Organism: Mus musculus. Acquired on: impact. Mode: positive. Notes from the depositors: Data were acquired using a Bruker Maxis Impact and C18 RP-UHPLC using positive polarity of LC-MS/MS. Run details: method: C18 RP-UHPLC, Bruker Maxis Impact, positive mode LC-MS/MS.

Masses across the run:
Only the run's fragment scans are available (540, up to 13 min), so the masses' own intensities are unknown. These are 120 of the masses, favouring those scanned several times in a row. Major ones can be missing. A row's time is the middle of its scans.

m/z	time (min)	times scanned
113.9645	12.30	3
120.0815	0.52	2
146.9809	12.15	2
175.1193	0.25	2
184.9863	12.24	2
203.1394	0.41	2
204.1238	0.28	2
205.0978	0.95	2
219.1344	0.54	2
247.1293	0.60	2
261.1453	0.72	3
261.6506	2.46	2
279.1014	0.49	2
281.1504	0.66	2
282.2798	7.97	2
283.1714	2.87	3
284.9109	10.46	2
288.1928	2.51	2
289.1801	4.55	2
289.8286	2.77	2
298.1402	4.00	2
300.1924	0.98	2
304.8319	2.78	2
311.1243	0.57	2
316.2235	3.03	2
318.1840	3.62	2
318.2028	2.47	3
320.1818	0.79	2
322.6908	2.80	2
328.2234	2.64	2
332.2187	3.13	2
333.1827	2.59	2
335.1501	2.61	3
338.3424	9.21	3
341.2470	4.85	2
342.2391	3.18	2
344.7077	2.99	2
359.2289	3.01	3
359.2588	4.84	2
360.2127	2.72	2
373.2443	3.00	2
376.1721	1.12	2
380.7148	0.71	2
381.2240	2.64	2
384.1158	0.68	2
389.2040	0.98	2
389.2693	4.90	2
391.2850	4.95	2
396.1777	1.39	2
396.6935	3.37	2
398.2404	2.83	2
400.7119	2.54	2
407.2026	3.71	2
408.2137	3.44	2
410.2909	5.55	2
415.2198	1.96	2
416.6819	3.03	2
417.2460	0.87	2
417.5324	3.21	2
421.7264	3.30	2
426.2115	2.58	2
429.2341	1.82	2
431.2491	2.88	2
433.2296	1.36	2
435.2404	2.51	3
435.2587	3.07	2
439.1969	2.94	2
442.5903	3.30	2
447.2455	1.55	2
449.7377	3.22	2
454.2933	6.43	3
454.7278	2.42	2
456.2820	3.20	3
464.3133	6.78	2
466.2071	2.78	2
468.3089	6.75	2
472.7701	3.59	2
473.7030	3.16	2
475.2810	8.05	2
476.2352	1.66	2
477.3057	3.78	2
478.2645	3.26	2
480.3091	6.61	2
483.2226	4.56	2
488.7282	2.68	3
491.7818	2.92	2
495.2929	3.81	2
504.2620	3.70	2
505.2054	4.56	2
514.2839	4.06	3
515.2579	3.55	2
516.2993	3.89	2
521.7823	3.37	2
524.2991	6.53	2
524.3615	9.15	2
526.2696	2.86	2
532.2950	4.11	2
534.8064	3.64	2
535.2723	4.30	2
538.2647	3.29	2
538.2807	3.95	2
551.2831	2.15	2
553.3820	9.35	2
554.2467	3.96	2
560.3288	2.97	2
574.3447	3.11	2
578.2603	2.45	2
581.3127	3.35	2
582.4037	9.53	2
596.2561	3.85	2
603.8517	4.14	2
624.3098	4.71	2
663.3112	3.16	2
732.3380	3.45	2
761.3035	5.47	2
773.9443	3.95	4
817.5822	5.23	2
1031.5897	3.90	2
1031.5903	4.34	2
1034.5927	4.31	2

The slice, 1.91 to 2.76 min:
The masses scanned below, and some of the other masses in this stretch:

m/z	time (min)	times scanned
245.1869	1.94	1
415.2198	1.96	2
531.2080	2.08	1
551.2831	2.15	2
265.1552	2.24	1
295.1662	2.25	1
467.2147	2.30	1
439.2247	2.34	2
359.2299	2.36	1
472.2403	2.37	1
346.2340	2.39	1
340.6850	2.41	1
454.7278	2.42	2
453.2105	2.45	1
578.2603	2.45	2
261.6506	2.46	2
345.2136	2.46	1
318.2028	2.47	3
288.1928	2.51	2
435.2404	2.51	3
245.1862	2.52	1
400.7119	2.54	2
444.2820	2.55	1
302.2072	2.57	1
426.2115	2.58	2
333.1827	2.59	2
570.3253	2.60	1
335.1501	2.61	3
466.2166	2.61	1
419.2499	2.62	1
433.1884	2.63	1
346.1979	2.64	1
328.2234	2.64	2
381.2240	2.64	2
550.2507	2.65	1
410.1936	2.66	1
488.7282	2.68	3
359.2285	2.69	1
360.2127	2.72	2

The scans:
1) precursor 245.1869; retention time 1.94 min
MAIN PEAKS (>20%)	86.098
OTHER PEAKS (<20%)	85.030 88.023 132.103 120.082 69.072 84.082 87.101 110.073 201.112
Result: Best ion formula, uncertain: C12H25N2O3+. This scan alone may not settle the call. Some main peaks are unassigned, so the spectrum may be mixed.

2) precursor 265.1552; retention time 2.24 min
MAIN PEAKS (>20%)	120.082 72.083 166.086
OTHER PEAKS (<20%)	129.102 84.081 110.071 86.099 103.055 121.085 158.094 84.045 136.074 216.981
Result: Composition C14H21N2O3+; not identified further. This scan alone may not settle the call.

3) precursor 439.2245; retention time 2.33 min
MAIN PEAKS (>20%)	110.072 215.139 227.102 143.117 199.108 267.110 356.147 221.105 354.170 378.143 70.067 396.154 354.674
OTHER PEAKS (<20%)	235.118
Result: Fragments with one fitting formula: 110.072 C5H8N3+. Formula: undetermined. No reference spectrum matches.

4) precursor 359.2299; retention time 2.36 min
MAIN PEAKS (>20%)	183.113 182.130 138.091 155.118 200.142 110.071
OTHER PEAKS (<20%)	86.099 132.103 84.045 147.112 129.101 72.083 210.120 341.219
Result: Best ion formula, uncertain: C16H31N4O5+. Another ion of the same compound would help confirm this. Estimated probability 0.59.
Peak assignments:
  84.045 C4H6NO+
  110.071 C5H8N3+
  138.091 C8H12NO+
  155.118 C8H15N2O+
  182.130 C9H16N3O+
  183.113 C9H15N2O2+
  341.219 C16H29N4O4+ (loss of H2O)

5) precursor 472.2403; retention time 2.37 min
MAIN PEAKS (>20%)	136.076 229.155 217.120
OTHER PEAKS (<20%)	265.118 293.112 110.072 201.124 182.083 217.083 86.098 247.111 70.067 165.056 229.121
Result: Likely formula C20H33N5O8 ([M+H]+, ion C20H34N5O8+). This scan alone may not settle the call. Estimated probability 0.74.
Possible structures for C20H33N5O8 [M+H]+ (probability):
  0.12 CC(=O)NC(C(=O)NC(CC(N)=O)C(=O)N1CCCC1C(=O)NC(C(=O)O)C(C)O)C(C)C (in silico)
  0.88 something else
Peak assignments:
  110.072 C5H8N3+
  182.083 C9H12NO3+
  201.124 C9H17N2O3+
  217.083 C8H13N2O5+
  229.155 C11H21N2O3+
  265.118 C11H15N5O3+•

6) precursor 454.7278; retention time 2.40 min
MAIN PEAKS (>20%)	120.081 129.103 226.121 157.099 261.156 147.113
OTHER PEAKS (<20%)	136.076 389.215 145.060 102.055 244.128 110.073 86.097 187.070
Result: Fragments with one fitting formula: 147.113 C6H15N2O2+, 102.055 C4H8NO2+, 86.097 C5H12N+. Formula: undetermined. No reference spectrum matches.

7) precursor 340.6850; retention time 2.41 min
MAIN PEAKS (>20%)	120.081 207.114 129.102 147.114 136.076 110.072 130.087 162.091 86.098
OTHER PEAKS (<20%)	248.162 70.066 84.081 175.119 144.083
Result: Fragments with one fitting formula: 130.087 C6H12NO2+, 110.072 C5H8N3+, 84.081 C5H10N+. Formula: undetermined. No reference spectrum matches.

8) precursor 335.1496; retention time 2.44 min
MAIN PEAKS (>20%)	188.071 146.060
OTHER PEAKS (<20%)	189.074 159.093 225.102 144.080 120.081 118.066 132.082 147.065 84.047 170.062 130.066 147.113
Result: Fragments with one fitting formula: 159.093 C10H11N2+, 147.113 C6H15N2O2+, 132.082 C9H10N+, 130.066 C9H8N+. Formula: undetermined. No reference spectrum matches.

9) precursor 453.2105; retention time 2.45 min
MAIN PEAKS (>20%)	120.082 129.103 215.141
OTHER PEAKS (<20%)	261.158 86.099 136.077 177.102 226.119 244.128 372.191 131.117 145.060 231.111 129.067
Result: Formula: undetermined. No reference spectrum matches.

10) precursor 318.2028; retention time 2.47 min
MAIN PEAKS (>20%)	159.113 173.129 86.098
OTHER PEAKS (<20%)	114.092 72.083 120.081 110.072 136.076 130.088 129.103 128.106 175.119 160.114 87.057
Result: Likely formula C14H27N3O5 ([M+H]+, ion C14H28N3O5+). Estimated probability 0.95.
Possible structures for C14H27N3O5 [M+H]+ (probability):
  0.20 Ser-Val-Ile, CCC(C)C(NC(=O)C(NC(=O)C(N)CO)C(C)C)C(=O)O
  0.15 Ser-Val-Leu, CC(C)CC(NC(=O)C(NC(=O)C(N)CO)C(C)C)C(=O)O
  0.07 Ser-Leu-Val, CC(C)CC(NC(=O)C(N)CO)C(=O)NC(C(=O)O)C(C)C
  0.58 something else
Peak assignments:
  86.098 C5H12N+
  110.072 C5H8N3+
  114.092 C6H12NO+
  159.113 C7H15N2O2+
  173.129 C8H17N2O2+

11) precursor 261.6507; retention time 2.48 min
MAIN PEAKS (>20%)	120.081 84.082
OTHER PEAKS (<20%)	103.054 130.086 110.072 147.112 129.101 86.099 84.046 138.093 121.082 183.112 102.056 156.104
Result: Formula: undetermined. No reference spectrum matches.

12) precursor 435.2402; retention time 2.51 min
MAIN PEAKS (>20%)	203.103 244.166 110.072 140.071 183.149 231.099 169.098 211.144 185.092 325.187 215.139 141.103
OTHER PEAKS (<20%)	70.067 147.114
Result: Fragments with one fitting formula: 169.098 C8H13N2O2+, 141.103 C7H13N2O+, 140.071 C7H10NO2+, 110.072 C5H8N3+. Formula: undetermined. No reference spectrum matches.

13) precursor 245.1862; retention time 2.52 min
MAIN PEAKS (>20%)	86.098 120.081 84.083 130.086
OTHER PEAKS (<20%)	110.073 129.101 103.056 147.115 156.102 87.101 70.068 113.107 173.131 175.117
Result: Composition C12H25N2O3+; not identified further. This scan alone may not settle the call. Some main peaks are unassigned, so the spectrum may be mixed.

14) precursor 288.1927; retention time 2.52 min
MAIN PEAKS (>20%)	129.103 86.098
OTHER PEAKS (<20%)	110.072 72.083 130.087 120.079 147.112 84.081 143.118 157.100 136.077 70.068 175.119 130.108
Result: Likely formula C13H25N3O4 ([M+H]+, ion C13H26N3O4+). Estimated probability 0.87.
Possible structures for C13H25N3O4 [M+H]+ (probability):
  0.09 Gly-Val-Ile, CCC(C)C(NC(=O)C(NC(=O)CN)C(C)C)C(=O)O
  0.07 Gly-Val-Leu, CC(C)CC(NC(=O)C(NC(=O)CN)C(C)C)C(=O)O
  0.84 something else
Peak assignments:
  84.081 C5H10N+
  110.072 C5H8N3+
  130.087 C6H12NO2+
  143.118 C7H15N2O+

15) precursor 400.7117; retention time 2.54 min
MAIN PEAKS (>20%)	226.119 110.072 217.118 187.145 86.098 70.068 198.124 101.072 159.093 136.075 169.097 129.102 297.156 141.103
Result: Fragments with one fitting formula: 159.093 C10H11N2+, 101.072 C4H9N2O+. Formula: undetermined. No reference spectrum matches.

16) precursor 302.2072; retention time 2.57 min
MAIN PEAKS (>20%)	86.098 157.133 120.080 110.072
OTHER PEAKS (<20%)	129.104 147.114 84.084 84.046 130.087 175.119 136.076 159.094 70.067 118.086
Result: Composition C14H28N3O4+; not identified further. This scan alone may not settle the call.

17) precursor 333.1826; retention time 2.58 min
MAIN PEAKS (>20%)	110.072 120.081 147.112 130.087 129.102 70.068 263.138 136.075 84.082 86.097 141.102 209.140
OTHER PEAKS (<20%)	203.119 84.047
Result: Fragments with one fitting formula: 130.087 C6H12NO2+, 110.072 C5H8N3+, 86.097 C5H12N+. Formula: undetermined. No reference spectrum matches.

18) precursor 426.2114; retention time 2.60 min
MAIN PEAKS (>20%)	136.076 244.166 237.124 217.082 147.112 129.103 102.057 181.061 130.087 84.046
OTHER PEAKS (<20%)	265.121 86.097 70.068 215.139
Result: Fragments with one fitting formula: 130.087 C6H12NO2+, 86.097 C5H12N+. Formula: undetermined. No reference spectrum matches.

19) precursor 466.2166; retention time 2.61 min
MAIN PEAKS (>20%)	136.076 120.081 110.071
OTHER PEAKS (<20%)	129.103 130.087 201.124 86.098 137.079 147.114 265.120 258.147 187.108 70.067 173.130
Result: Fragments with one fitting formula: 130.087 C6H12NO2+, 110.071 C5H8N3+. Formula: undetermined. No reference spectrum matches.

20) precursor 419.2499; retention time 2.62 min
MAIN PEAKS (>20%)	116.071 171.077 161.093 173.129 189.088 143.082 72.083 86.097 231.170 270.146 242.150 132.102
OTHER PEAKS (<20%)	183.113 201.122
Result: [M+H]+ of C18H34N4O7; a weak lead is CC(C)CC(NC(=O)C(NC(=O)C(NC(=O)C(N)CO)C(C)O)C(C)C)C(=O)O or something close to it. Estimated probability 0.51.
Possible structures for C18H34N4O7 [M+H]+ (probability):
  0.22 CC(C)CC(NC(=O)C(NC(=O)C(NC(=O)C(N)CO)C(C)O)C(C)C)C(=O)O
  0.04 CCC(C)C(NC(=O)C(NC(=O)C(NC(=O)C(N)CO)C(C)O)C(C)C)C(=O)O (in silico)
  0.74 something else
Peak assignments:
  86.097 C5H12N+
  116.071 C5H10NO2+
  132.102 C6H14NO2+
  143.082 C6H11N2O2+
  161.093 C6H13N2O3+
  171.077 C7H11N2O3+
  173.129 C8H17N2O2+
  183.113 C9H15N2O2+
  189.088 C7H13N2O4+
  231.170 C11H23N2O3+
  242.150 C11H20N3O3+
  270.146 C12H20N3O4+

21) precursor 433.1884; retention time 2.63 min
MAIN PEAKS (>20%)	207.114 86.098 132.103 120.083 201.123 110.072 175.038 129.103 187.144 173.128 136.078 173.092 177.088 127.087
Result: Fragments with one fitting formula: 173.092 C7H13N2O3+, 132.103 C6H14NO2+, 127.087 C6H11N2O+, 110.072 C5H8N3+. Formula: undetermined. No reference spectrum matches.

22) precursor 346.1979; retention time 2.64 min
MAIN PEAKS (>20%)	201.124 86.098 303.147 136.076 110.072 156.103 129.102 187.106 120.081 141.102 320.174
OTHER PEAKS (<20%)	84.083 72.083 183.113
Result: Best ion formula, uncertain: C15H28N3O6+. Estimated probability 0.79.
Possible structures for C15H27N3O6 [M+H]+ (probability):
  0.16 Leu-Asp-Val, CC(C)CC(N)C(=O)NC(CC(=O)O)C(=O)NC(C(=O)O)C(C)C
  0.07 Asp-Ile-Val, CCC(C)C(NC(=O)C(N)CC(=O)O)C(=O)NC(C(=O)O)C(C)C
  0.07 Asp-Leu-Val, CC(C)CC(NC(=O)C(N)CC(=O)O)C(=O)NC(C(=O)O)C(C)C
  0.06 Ile-Asp-Val, CCC(C)C(N)C(=O)NC(CC(=O)O)C(=O)NC(C(=O)O)C(C)C
  0.64 something else
Peak assignments:
  110.072 C5H8N3+
  141.102 C7H13N2O+
  156.103 C8H14NO2+
  183.113 C9H15N2O2+
  201.124 C9H17N2O3+

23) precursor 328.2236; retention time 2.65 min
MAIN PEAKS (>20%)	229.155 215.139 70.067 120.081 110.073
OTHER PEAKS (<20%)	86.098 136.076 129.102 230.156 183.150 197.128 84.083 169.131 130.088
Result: [M+H]+ of C16H29N3O4; a weak lead is CCC(C)C(NC(=O)C1CCCN1C(=O)C(N)C(C)C)C(=O)O or something close to it. Estimated probability 0.52.
Possible structures for C16H29N3O4 [M+H]+ (probability):
  0.32 CCC(C)C(NC(=O)C1CCCN1C(=O)C(N)C(C)C)C(=O)O
  0.21 Diprotin B, CC(C)CC(NC(=O)C1CCCN1C(=O)C(N)C(C)C)C(=O)O
  0.04 Ile-Pro-Val, CCC(C)C(N)C(=O)N1CCCC1C(=O)NC(C(=O)O)C(C)C
  0.43 something else
Peak assignments:
  130.088 C6H12NO2+
  183.150 C10H19N2O+
  215.139 C10H19N2O3+
  229.155 C11H21N2O3+ (loss of C5H9NO)

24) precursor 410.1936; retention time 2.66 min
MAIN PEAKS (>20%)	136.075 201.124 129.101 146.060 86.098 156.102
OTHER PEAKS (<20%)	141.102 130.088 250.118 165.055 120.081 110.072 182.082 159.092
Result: Likely formula C19H27N3O7 ([M+H]+, ion C19H28N3O7+). Estimated probability 0.91. Likely class: Polypeptides.
Peak assignments:
  110.072 C5H8N3+
  130.088 C6H12NO2+
  141.102 C7H13N2O+
  146.060 C9H8NO+
  156.102 C8H14NO2+
  159.092 C10H11N2+
  165.055 C9H9O3+
  182.082 C9H12NO3+
  201.124 C9H17N2O3+

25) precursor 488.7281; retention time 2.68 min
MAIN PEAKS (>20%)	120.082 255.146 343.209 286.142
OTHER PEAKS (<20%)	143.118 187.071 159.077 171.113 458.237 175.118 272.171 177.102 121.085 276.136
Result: Fragments with one fitting formula: 171.113 C8H15N2O2+, 159.077 C6H11N2O3+, 143.118 C7H15N2O+. Formula: undetermined. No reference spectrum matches.

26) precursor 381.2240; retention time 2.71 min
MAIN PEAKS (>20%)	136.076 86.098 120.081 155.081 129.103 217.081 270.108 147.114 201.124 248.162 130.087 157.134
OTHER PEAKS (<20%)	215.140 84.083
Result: Fragments with one fitting formula: 157.134 C8H17N2O+, 147.114 C6H15N2O2+, 130.087 C6H12NO2+. Formula: undetermined. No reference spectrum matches.

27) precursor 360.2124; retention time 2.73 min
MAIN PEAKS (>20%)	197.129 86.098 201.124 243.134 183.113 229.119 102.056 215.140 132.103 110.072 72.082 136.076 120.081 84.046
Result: Likely formula C16H29N3O6 ([M+H]+, ion C16H30N3O6+). Estimated probability 0.98.
Possible structures for C16H29N3O6 [M+H]+ (probability):
  0.11 Val-Glu-Leu, CC(C)CC(NC(=O)C(CCC(=O)O)NC(=O)C(N)C(C)C)C(=O)O
  0.06 Glu-Leu-Val, CC(C)CC(NC(=O)C(N)CCC(=O)O)C(=O)NC(C(=O)O)C(C)C
  0.06 Val-Glu-Ile, CCC(C)C(NC(=O)C(CCC(=O)O)NC(=O)C(N)C(C)C)C(=O)O
  0.04 Glu-Val-Leu, CC(C)CC(NC(=O)C(NC(=O)C(N)CCC(=O)O)C(C)C)C(=O)O
  0.03 Glu-Ile-Val, CCC(C)C(NC(=O)C(N)CCC(=O)O)C(=O)NC(C(=O)O)C(C)C
  0.70 something else
Peak assignments:
  86.098 C5H12N+
  110.072 C5H8N3+
  132.103 C6H14NO2+
  183.113 C9H15N2O2+
  197.129 C10H17N2O2+
  201.124 C9H17N2O3+
  215.140 C10H19N2O3+
  229.119 C10H17N2O4+
  243.134 C11H19N2O4+

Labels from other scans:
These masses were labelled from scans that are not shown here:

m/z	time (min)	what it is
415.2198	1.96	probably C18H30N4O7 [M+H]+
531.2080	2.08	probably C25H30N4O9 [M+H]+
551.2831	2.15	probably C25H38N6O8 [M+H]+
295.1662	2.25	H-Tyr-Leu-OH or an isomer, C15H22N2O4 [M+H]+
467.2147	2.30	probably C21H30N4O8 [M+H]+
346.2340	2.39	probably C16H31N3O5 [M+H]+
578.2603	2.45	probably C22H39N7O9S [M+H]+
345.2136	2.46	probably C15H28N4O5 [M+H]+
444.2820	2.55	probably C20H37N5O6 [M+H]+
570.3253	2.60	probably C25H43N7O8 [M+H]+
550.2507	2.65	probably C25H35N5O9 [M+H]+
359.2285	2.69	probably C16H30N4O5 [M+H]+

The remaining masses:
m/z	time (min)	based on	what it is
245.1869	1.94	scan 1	tentatively C12H25N2O3+ (the spectrum may be mixed)
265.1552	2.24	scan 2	probably C14H21N2O3+
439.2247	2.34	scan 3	unknown
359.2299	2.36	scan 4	tentatively C16H31N4O5+
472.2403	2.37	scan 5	probably C20H33N5O8 [M+H]+
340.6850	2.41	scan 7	unknown
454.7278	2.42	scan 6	unknown
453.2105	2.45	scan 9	unknown
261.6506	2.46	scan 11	unknown
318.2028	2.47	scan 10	probably C14H27N3O5 [M+H]+
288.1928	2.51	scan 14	probably C13H25N3O4 [M+H]+
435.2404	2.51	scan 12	unknown
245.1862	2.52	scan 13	probably C12H25N2O3+ (the spectrum may be mixed)
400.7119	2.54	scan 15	unknown
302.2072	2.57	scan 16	probably C14H28N3O4+
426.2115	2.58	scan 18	unknown
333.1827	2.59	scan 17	unknown
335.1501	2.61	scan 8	unknown
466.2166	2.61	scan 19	unknown
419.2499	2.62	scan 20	tentatively CC(C)CC(NC(=O)C(NC(=O)C(NC(=O)C(N)CO)C(C)O)C(C)C)C(=O)O or an isomer, C18H34N4O7 [M+H]+
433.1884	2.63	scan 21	unknown
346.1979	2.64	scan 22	tentatively C15H28N3O6+
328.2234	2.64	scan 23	tentatively CCC(C)C(NC(=O)C1CCCN1C(=O)C(N)C(C)C)C(=O)O or an isomer, C16H29N3O4 [M+H]+
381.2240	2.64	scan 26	unknown
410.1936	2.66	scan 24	probably C19H27N3O7 [M+H]+
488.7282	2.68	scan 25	unknown
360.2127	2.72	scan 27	probably C16H29N3O6 [M+H]+